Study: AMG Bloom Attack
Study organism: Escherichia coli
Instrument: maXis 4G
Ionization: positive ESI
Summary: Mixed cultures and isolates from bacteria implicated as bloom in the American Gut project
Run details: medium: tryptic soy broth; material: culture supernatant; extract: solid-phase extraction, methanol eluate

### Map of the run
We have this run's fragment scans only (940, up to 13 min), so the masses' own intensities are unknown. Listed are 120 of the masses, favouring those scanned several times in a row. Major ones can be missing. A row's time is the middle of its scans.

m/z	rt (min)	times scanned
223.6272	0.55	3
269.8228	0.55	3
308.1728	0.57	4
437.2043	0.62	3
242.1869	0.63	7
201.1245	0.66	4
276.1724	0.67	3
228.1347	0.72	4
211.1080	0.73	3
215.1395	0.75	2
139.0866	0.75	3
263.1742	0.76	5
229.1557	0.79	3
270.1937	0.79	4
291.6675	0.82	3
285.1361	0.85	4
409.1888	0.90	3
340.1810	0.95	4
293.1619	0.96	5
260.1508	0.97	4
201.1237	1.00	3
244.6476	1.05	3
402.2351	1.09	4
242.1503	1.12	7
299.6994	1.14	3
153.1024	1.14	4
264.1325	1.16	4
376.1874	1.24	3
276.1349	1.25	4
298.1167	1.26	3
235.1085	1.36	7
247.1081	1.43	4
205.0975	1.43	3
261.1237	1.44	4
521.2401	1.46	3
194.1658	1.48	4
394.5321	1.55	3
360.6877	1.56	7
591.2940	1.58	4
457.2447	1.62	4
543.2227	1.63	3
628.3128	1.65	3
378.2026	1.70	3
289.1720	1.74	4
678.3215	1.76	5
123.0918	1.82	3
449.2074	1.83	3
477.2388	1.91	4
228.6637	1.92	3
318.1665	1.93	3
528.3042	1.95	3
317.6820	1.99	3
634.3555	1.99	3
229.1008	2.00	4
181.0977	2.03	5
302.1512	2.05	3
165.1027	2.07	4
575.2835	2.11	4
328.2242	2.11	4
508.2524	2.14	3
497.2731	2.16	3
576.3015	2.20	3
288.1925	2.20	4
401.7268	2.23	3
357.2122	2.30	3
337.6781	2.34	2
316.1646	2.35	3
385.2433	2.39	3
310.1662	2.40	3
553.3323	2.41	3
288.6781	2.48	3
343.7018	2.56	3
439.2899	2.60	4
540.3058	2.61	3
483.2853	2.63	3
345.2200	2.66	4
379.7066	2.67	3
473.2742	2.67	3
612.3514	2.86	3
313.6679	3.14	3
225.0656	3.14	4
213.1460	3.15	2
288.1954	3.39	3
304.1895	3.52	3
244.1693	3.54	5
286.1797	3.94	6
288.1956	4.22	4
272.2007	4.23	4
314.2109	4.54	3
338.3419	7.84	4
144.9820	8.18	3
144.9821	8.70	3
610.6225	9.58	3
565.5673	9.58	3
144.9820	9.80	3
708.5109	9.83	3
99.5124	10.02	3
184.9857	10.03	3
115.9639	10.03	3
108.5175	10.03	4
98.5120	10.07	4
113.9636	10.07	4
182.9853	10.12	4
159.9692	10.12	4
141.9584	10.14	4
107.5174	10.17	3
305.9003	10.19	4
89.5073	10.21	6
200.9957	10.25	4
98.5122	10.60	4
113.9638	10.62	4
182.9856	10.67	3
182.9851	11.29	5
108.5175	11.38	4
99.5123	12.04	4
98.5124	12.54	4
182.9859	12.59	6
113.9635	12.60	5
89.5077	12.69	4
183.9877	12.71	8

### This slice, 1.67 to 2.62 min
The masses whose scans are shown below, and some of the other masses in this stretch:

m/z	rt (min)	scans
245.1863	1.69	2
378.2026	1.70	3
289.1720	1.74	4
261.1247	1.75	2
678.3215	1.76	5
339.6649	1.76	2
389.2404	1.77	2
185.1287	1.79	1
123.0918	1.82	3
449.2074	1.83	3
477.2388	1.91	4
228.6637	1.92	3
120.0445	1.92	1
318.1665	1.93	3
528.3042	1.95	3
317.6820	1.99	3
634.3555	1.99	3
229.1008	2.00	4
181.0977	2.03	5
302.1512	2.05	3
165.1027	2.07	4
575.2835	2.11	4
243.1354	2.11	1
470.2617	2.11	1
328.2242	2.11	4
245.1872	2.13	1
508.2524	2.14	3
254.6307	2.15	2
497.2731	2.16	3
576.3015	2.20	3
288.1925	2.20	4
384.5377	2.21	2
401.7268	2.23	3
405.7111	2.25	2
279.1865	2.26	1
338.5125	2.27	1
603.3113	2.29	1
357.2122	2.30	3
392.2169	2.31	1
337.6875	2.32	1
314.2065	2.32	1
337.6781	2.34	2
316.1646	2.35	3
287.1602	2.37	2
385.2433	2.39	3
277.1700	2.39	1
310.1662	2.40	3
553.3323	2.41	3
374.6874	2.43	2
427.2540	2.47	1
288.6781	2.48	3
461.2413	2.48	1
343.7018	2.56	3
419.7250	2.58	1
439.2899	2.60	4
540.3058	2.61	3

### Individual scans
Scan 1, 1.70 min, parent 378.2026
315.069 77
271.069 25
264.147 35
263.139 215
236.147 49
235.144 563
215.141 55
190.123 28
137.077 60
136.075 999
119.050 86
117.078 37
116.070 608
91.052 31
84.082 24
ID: C19H28N3O5+; most likely C19H27N3O5 as [M+H]+. No structure assigned. Estimated probability 0.95. Likely class: Carboxylic acids and derivatives.
Ranked candidates for C19H27N3O5 [M+H]+:
  27% Val-Tyr-Pro, CC(C)C(N)C(=O)NC(Cc1ccc(O)cc1)C(=O)N1CCCC1C(=O)O
  20% Tyr-Val-Pro, CC(C)C(NC(=O)C(N)Cc1ccc(O)cc1)C(=O)N1CCCC1C(=O)O
  53% something else
Fragment ions:
  263.139 C14H19N2O3+
  235.144 C13H19N2O2+
  215.141 C15H19O+
  136.075 C8H10NO+
  119.050 C8H7O+
  116.070 C5H10NO2+

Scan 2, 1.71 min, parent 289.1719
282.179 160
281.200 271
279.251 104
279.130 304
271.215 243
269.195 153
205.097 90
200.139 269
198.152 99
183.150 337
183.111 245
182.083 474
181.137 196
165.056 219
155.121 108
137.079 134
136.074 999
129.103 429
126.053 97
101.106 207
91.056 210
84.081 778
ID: By mass alone: 129.103 C6H13N2O+, 101.106 C5H13N2+, 84.081 C5H10N+. Possible markers: 84.081 (lysine or pipecolate immonium). No confident formula. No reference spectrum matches.

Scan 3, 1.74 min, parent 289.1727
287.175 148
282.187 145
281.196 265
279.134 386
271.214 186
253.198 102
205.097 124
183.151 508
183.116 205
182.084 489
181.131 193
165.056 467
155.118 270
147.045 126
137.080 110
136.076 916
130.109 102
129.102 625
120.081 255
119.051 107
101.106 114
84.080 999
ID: By mass alone: 101.106 C5H13N2+, 84.080 C5H10N+. Possible markers: 84.080 (lysine or pipecolate immonium). No confident formula. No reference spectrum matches.

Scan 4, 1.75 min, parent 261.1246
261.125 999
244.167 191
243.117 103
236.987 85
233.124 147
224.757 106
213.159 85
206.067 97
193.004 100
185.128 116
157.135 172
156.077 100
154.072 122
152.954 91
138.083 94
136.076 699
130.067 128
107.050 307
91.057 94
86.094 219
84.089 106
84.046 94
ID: Tentatively cyclo(tyrosyl-prolyl), O=C1NC(Cc2ccc(O)cc2)C(=O)N2CCCC12 or a related isomer (C14H16N2O3, [M+H]+).

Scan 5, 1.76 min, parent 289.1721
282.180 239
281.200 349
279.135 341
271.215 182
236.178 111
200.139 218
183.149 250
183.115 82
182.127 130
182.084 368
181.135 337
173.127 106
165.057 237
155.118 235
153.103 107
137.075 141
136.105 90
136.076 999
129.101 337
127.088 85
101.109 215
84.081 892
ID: By mass alone: 127.088 C6H11N2O+, 84.081 C5H10N+. Possible markers: 84.081 (lysine or pipecolate immonium). Tentative formulas, best first: C17H22FN2O+ 0.30. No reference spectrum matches.

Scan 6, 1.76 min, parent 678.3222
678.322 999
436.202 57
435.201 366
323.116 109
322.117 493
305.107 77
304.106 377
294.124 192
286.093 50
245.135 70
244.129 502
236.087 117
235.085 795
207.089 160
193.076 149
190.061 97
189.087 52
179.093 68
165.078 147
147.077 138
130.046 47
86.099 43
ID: Tentative composition C29H44N9O10+. Estimated probability 0.84.
Fragment ions:
  678.322 C29H44N9O10+ precursor
  193.076 C13H9N2+
  190.061 C9H8N3O2+
  179.093 C8H11N4O+
  147.077 C5H11N2O3+

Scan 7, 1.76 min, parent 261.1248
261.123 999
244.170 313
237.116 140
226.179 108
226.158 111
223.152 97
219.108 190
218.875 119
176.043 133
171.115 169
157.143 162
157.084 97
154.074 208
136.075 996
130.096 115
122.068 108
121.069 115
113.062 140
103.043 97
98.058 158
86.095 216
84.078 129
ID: Composition C14H17N2O3+; not identified further. A better scan would help confirm this.

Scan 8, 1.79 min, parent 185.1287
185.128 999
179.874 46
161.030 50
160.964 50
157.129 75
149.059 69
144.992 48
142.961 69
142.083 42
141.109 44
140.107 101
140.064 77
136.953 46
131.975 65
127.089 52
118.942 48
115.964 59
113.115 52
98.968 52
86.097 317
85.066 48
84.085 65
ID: Tentative composition C9H17N2O2+.

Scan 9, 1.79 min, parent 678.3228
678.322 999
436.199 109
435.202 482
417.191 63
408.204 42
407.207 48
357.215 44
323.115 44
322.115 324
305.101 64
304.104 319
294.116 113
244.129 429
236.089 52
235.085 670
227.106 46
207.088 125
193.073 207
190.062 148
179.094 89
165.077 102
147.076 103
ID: Tentative composition C29H44N9O10+. Estimated probability 0.84.
Fragment ions:
  678.322 C29H44N9O10+ precursor
  227.106 C15H15O2+
  207.088 C9H11N4O2+
  193.073 C8H9N4O2+
  147.076 C5H11N2O3+

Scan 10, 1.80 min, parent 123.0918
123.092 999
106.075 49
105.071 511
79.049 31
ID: Tentative composition C7H11N2+. A better scan would help confirm this.

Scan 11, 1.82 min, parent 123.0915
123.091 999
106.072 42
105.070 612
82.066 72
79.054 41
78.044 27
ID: C7H11N2+; most likely C7H10N2 as [M+H]+. No structure assigned.

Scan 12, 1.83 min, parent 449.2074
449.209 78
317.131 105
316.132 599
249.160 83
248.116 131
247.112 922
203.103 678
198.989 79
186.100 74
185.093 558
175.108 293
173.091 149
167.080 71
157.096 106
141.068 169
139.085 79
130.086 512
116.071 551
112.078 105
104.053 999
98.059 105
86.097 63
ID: [M+H]+ of C18H32N4O7S; probably CSCCC(NC(=O)C(NC(=O)C(N)C(C)O)C(C)O)C(=O)N1CCCC1C(=O)O or a near isomer. Estimated probability 0.76. Likely class: Carboxylic acids and derivatives.
Fragment ions:
  449.209 C18H33N4O7S+ precursor
  316.132 C13H22N3O4S+
  203.103 C8H15N2O4+
  185.093 C8H13N2O3+
  175.108 C7H15N2O3+
  173.091 C7H13N2O3+
  167.080 C8H11N2O2+
  157.096 C7H13N2O2+
  141.068 C11H9+
  139.085 C7H11N2O+
  130.086 C6H12NO2+
  116.071 C5H10NO2+
  104.053 C4H10NS+
  98.059 C5H8NO+
  86.097 C5H12N+

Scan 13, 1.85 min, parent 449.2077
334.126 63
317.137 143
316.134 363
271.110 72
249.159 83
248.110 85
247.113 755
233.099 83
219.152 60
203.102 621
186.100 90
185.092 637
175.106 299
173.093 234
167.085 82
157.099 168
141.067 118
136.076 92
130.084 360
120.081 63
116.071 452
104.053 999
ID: [M+H]+ of C18H32N4O7S; probably CSCCC(NC(=O)C(NC(=O)C(N)C(C)O)C(C)O)C(=O)N1CCCC1C(=O)O or a near isomer. Estimated probability 0.77. Likely class: Carboxylic acids and derivatives.
Fragment ions:
  249.159 C14H21N2O2+
  233.099 C14H17OS+
  219.152 C10H23N2OS+
  203.102 C8H15N2O4+
  185.092 C8H13N2O3+
  175.106 C7H15N2O3+
  173.093 C7H13N2O3+
  141.067 C6H9N2O2+
  136.076 C8H10NO+
  120.081 C8H10N+
  116.071 C5H10NO2+
  104.053 C4H10NS+

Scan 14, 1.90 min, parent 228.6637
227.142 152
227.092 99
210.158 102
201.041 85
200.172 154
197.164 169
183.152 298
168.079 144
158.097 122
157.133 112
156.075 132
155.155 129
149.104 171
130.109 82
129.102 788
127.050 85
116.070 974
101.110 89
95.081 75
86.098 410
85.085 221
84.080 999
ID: No confident formula. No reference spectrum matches.

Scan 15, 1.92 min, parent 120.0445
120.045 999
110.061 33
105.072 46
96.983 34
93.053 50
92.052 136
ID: Composition C7H6NO+; not identified further. This ion alone may not settle the call.

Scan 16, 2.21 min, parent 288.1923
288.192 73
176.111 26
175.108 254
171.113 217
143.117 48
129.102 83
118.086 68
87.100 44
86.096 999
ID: Tentatively Ile-Gly-Val, CCC(C)C(N)C(=O)NCC(=O)NC(C(=O)O)C(C)C or a related isomer (C13H25N3O4, [M+H]+). Estimated probability 0.56. Likely class: Polypeptides.
Fragment ions:
  288.192 C13H26N3O4+ precursor
  175.108 C7H15N2O3+
  171.113 C8H15N2O2+
  143.117 C7H15N2O+
  129.102 C6H13N2O+
  118.086 C5H12NO2+
  86.096 C5H12N+

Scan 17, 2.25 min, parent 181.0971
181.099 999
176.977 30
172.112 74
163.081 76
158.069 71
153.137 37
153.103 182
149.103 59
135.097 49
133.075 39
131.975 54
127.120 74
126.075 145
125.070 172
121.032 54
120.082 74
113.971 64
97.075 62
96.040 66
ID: By mass alone: 153.103 C8H13N2O+. No confident formula. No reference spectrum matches.

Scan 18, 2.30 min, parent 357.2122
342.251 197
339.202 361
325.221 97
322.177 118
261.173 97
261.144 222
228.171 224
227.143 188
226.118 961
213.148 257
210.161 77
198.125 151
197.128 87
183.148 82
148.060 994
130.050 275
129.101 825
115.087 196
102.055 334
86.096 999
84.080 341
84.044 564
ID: C16H29N4O5+; most likely C16H28N4O5 as [M+H]+. No structure assigned. Estimated probability 0.87.
Fragment ions:
  339.202 C16H27N4O4+ (loss of H2O)
  322.177 C16H24N3O4+ (loss of H2O + NH3)
  261.144 C11H21N2O5+ (loss of C5H8N2)
  228.171 C11H22N3O2+
  226.118 C10H16N3O3+
  213.148 C12H21O3+
  210.161 C11H20N3O+
  197.128 C10H17N2O2+
  183.148 C10H19N2O+
  148.060 C5H10NO4+
  130.050 C5H8NO3+
  129.101 C6H13N2O+
  115.087 C5H11N2O+
  102.055 C4H8NO2+
  86.096 C5H12N+
  84.080 C5H10N+
  84.044 C4H6NO+

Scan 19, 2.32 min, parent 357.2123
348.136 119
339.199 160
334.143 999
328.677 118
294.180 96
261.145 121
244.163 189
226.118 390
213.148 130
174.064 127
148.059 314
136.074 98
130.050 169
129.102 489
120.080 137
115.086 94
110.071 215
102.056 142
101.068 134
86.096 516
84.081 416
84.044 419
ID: C16H29N4O5+; most likely C16H28N4O5 as [M+H]+. No structure assigned. Estimated probability 0.92.
Fragment ions:
  339.199 C16H27N4O4+ (loss of H2O)
  294.180 C15H24N3O3+ (loss of CH5NO2)
  261.145 C11H21N2O5+ (loss of C5H8N2)
  244.163 C11H22N3O3+
  226.118 C10H16N3O3+
  213.148 C12H21O3+
  148.059 C5H10NO4+
  130.050 C5H8NO3+
  129.102 C6H13N2O+
  120.080 C8H10N+
  115.086 C5H11N2O+
  110.071 C5H8N3+
  102.056 C4H8NO2+
  86.096 C5H12N+
  84.081 C5H10N+
  84.044 C4H6NO+

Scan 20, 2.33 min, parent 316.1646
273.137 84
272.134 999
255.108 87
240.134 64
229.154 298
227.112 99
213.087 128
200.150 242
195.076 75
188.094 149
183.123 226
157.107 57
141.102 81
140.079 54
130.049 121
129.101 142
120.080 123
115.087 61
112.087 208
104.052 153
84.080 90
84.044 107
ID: By mass alone: 115.087 C5H11N2O+, 84.080 C5H10N+. No confident formula. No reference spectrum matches.

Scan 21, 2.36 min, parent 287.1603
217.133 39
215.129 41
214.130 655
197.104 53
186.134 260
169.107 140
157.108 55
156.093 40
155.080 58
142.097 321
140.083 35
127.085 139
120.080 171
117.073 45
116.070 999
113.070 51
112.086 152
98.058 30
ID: By mass alone: 116.070 C5H10NO2+. Tentative formulas, best first: C13H23N2O5+ 0.31. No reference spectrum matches.

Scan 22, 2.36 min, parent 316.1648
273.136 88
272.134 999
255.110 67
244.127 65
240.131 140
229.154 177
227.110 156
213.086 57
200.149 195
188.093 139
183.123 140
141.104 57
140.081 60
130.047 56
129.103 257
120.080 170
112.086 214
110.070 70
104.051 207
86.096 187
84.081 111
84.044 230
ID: By mass alone: 86.096 C5H12N+, 84.081 C5H10N+, 84.044 C4H6NO+. Possible markers: 86.096 (leucine or isoleucine immonium), 84.044 (glutamate or glutamine fragment). No confident formula. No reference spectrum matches.

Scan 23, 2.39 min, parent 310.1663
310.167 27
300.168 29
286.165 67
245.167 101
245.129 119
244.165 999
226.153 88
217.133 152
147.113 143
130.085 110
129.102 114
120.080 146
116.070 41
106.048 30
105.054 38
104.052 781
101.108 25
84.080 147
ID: Tentative composition C16H24NO5+. May be an in-source fragment. Much of the strong signal is not assigned to this ion.

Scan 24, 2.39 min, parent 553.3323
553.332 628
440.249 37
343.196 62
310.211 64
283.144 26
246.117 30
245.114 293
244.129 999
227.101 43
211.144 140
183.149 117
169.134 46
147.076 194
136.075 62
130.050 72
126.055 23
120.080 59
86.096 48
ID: Tentatively CC(C)CC(N)C(=O)N1CCCC1C(=O)NC(C(=O)N1CCCC1C(=O)NC(CCC(N)=O)C(=O)O)C(C)C or a related isomer (C26H44N6O7, [M+H]+). Estimated probability 0.58.
Fragment ions:
  553.332 C26H45N6O7+ precursor
  244.129 C10H18N3O4+
  211.144 C11H19N2O2+
  183.149 C10H19N2O+
  169.134 C9H17N2O+
  147.076 C5H11N2O3+
  136.075 C8H10NO+
  130.050 C5H8NO3+
  120.080 C8H10N+
  86.096 C5H12N+

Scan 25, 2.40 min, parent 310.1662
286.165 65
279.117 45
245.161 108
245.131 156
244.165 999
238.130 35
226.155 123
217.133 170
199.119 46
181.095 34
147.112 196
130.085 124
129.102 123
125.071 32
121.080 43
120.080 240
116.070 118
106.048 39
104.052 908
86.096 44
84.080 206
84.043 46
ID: Tentative composition C16H24NO5+. May be an in-source fragment.

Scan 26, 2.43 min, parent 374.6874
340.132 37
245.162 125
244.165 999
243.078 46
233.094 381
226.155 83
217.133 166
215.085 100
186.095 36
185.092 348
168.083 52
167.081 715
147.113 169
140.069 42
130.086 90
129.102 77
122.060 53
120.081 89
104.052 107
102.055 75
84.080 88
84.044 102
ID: By mass alone: 102.055 C4H8NO2+, 84.080 C5H10N+. No confident formula. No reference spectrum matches.

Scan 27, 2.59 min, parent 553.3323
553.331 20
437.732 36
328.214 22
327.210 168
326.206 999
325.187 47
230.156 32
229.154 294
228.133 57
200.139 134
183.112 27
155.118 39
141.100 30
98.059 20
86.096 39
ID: Tentatively CCC(C)C(NC(=O)C(N)CC(N)=O)C(=O)N1CCCC1C(=O)N1CCCC1C(=O)NC(CC(C)C)C(=O)O or a related isomer (C26H44N6O7, [M+H]+). Estimated probability 0.52. Likely class: Polypeptides.
Fragment ions:
  553.331 C26H45N6O7+ precursor
  325.187 C15H25N4O4+
  229.154 C11H21N2O3+
  228.133 C10H18N3O3+
  200.139 C9H18N3O2+

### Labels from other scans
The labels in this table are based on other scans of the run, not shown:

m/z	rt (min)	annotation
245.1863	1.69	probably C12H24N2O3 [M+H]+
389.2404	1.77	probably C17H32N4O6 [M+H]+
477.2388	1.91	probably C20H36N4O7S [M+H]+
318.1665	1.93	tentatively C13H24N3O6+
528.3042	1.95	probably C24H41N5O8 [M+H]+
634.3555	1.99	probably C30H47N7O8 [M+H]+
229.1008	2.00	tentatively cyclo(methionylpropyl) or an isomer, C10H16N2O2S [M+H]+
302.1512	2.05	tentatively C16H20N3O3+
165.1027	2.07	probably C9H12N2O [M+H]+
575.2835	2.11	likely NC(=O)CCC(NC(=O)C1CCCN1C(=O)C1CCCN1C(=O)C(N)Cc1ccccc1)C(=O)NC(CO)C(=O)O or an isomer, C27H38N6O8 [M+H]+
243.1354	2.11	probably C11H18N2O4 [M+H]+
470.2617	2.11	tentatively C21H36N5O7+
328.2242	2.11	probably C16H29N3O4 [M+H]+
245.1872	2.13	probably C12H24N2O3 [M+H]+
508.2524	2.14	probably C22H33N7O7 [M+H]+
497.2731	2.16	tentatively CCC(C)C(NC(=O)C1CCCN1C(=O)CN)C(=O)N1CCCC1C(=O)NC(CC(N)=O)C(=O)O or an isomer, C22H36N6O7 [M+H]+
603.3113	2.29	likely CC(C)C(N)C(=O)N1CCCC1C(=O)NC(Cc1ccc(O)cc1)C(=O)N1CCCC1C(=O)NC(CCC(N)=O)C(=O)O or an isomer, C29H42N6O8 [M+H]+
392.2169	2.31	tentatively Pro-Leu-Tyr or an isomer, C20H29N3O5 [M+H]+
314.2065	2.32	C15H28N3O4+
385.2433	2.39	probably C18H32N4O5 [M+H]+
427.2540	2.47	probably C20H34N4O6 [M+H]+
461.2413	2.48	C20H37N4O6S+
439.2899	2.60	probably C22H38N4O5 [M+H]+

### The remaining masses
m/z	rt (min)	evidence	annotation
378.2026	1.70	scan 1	probably C19H27N3O5 [M+H]+
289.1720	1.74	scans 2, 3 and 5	unassigned
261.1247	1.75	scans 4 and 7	tentatively cyclo(tyrosyl-prolyl) or an isomer, C14H16N2O3 [M+H]+
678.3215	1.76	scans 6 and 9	tentatively C29H44N9O10+
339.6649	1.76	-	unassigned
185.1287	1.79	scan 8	tentatively C9H17N2O2+
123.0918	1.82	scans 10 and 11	probably C7H10N2 [M+H]+
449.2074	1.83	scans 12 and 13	likely CSCCC(NC(=O)C(NC(=O)C(N)C(C)O)C(C)O)C(=O)N1CCCC1C(=O)O or an isomer, C18H32N4O7S [M+H]+
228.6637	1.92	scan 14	unassigned
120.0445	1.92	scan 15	probably C7H6NO+
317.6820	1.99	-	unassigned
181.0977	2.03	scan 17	unassigned
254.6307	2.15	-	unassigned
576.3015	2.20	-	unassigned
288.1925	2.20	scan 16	tentatively Ile-Gly-Val or an isomer, C13H25N3O4 [M+H]+
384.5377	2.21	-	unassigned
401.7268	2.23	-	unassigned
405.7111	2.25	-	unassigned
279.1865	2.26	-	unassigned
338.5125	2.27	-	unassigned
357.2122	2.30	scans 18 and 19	probably C16H28N4O5 [M+H]+
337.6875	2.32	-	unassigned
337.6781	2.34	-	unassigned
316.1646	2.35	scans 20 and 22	unassigned
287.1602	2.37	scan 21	unassigned
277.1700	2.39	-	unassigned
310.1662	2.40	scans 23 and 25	tentatively C16H24NO5+ (the spectrum may be mixed)
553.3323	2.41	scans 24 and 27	tentatively CC(C)CC(N)C(=O)N1CCCC1C(=O)NC(C(=O)N1CCCC1C(=O)NC(CCC(N)=O)C(=O)O)C(C)C or an isomer, C26H44N6O7 [M+H]+
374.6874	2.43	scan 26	unassigned
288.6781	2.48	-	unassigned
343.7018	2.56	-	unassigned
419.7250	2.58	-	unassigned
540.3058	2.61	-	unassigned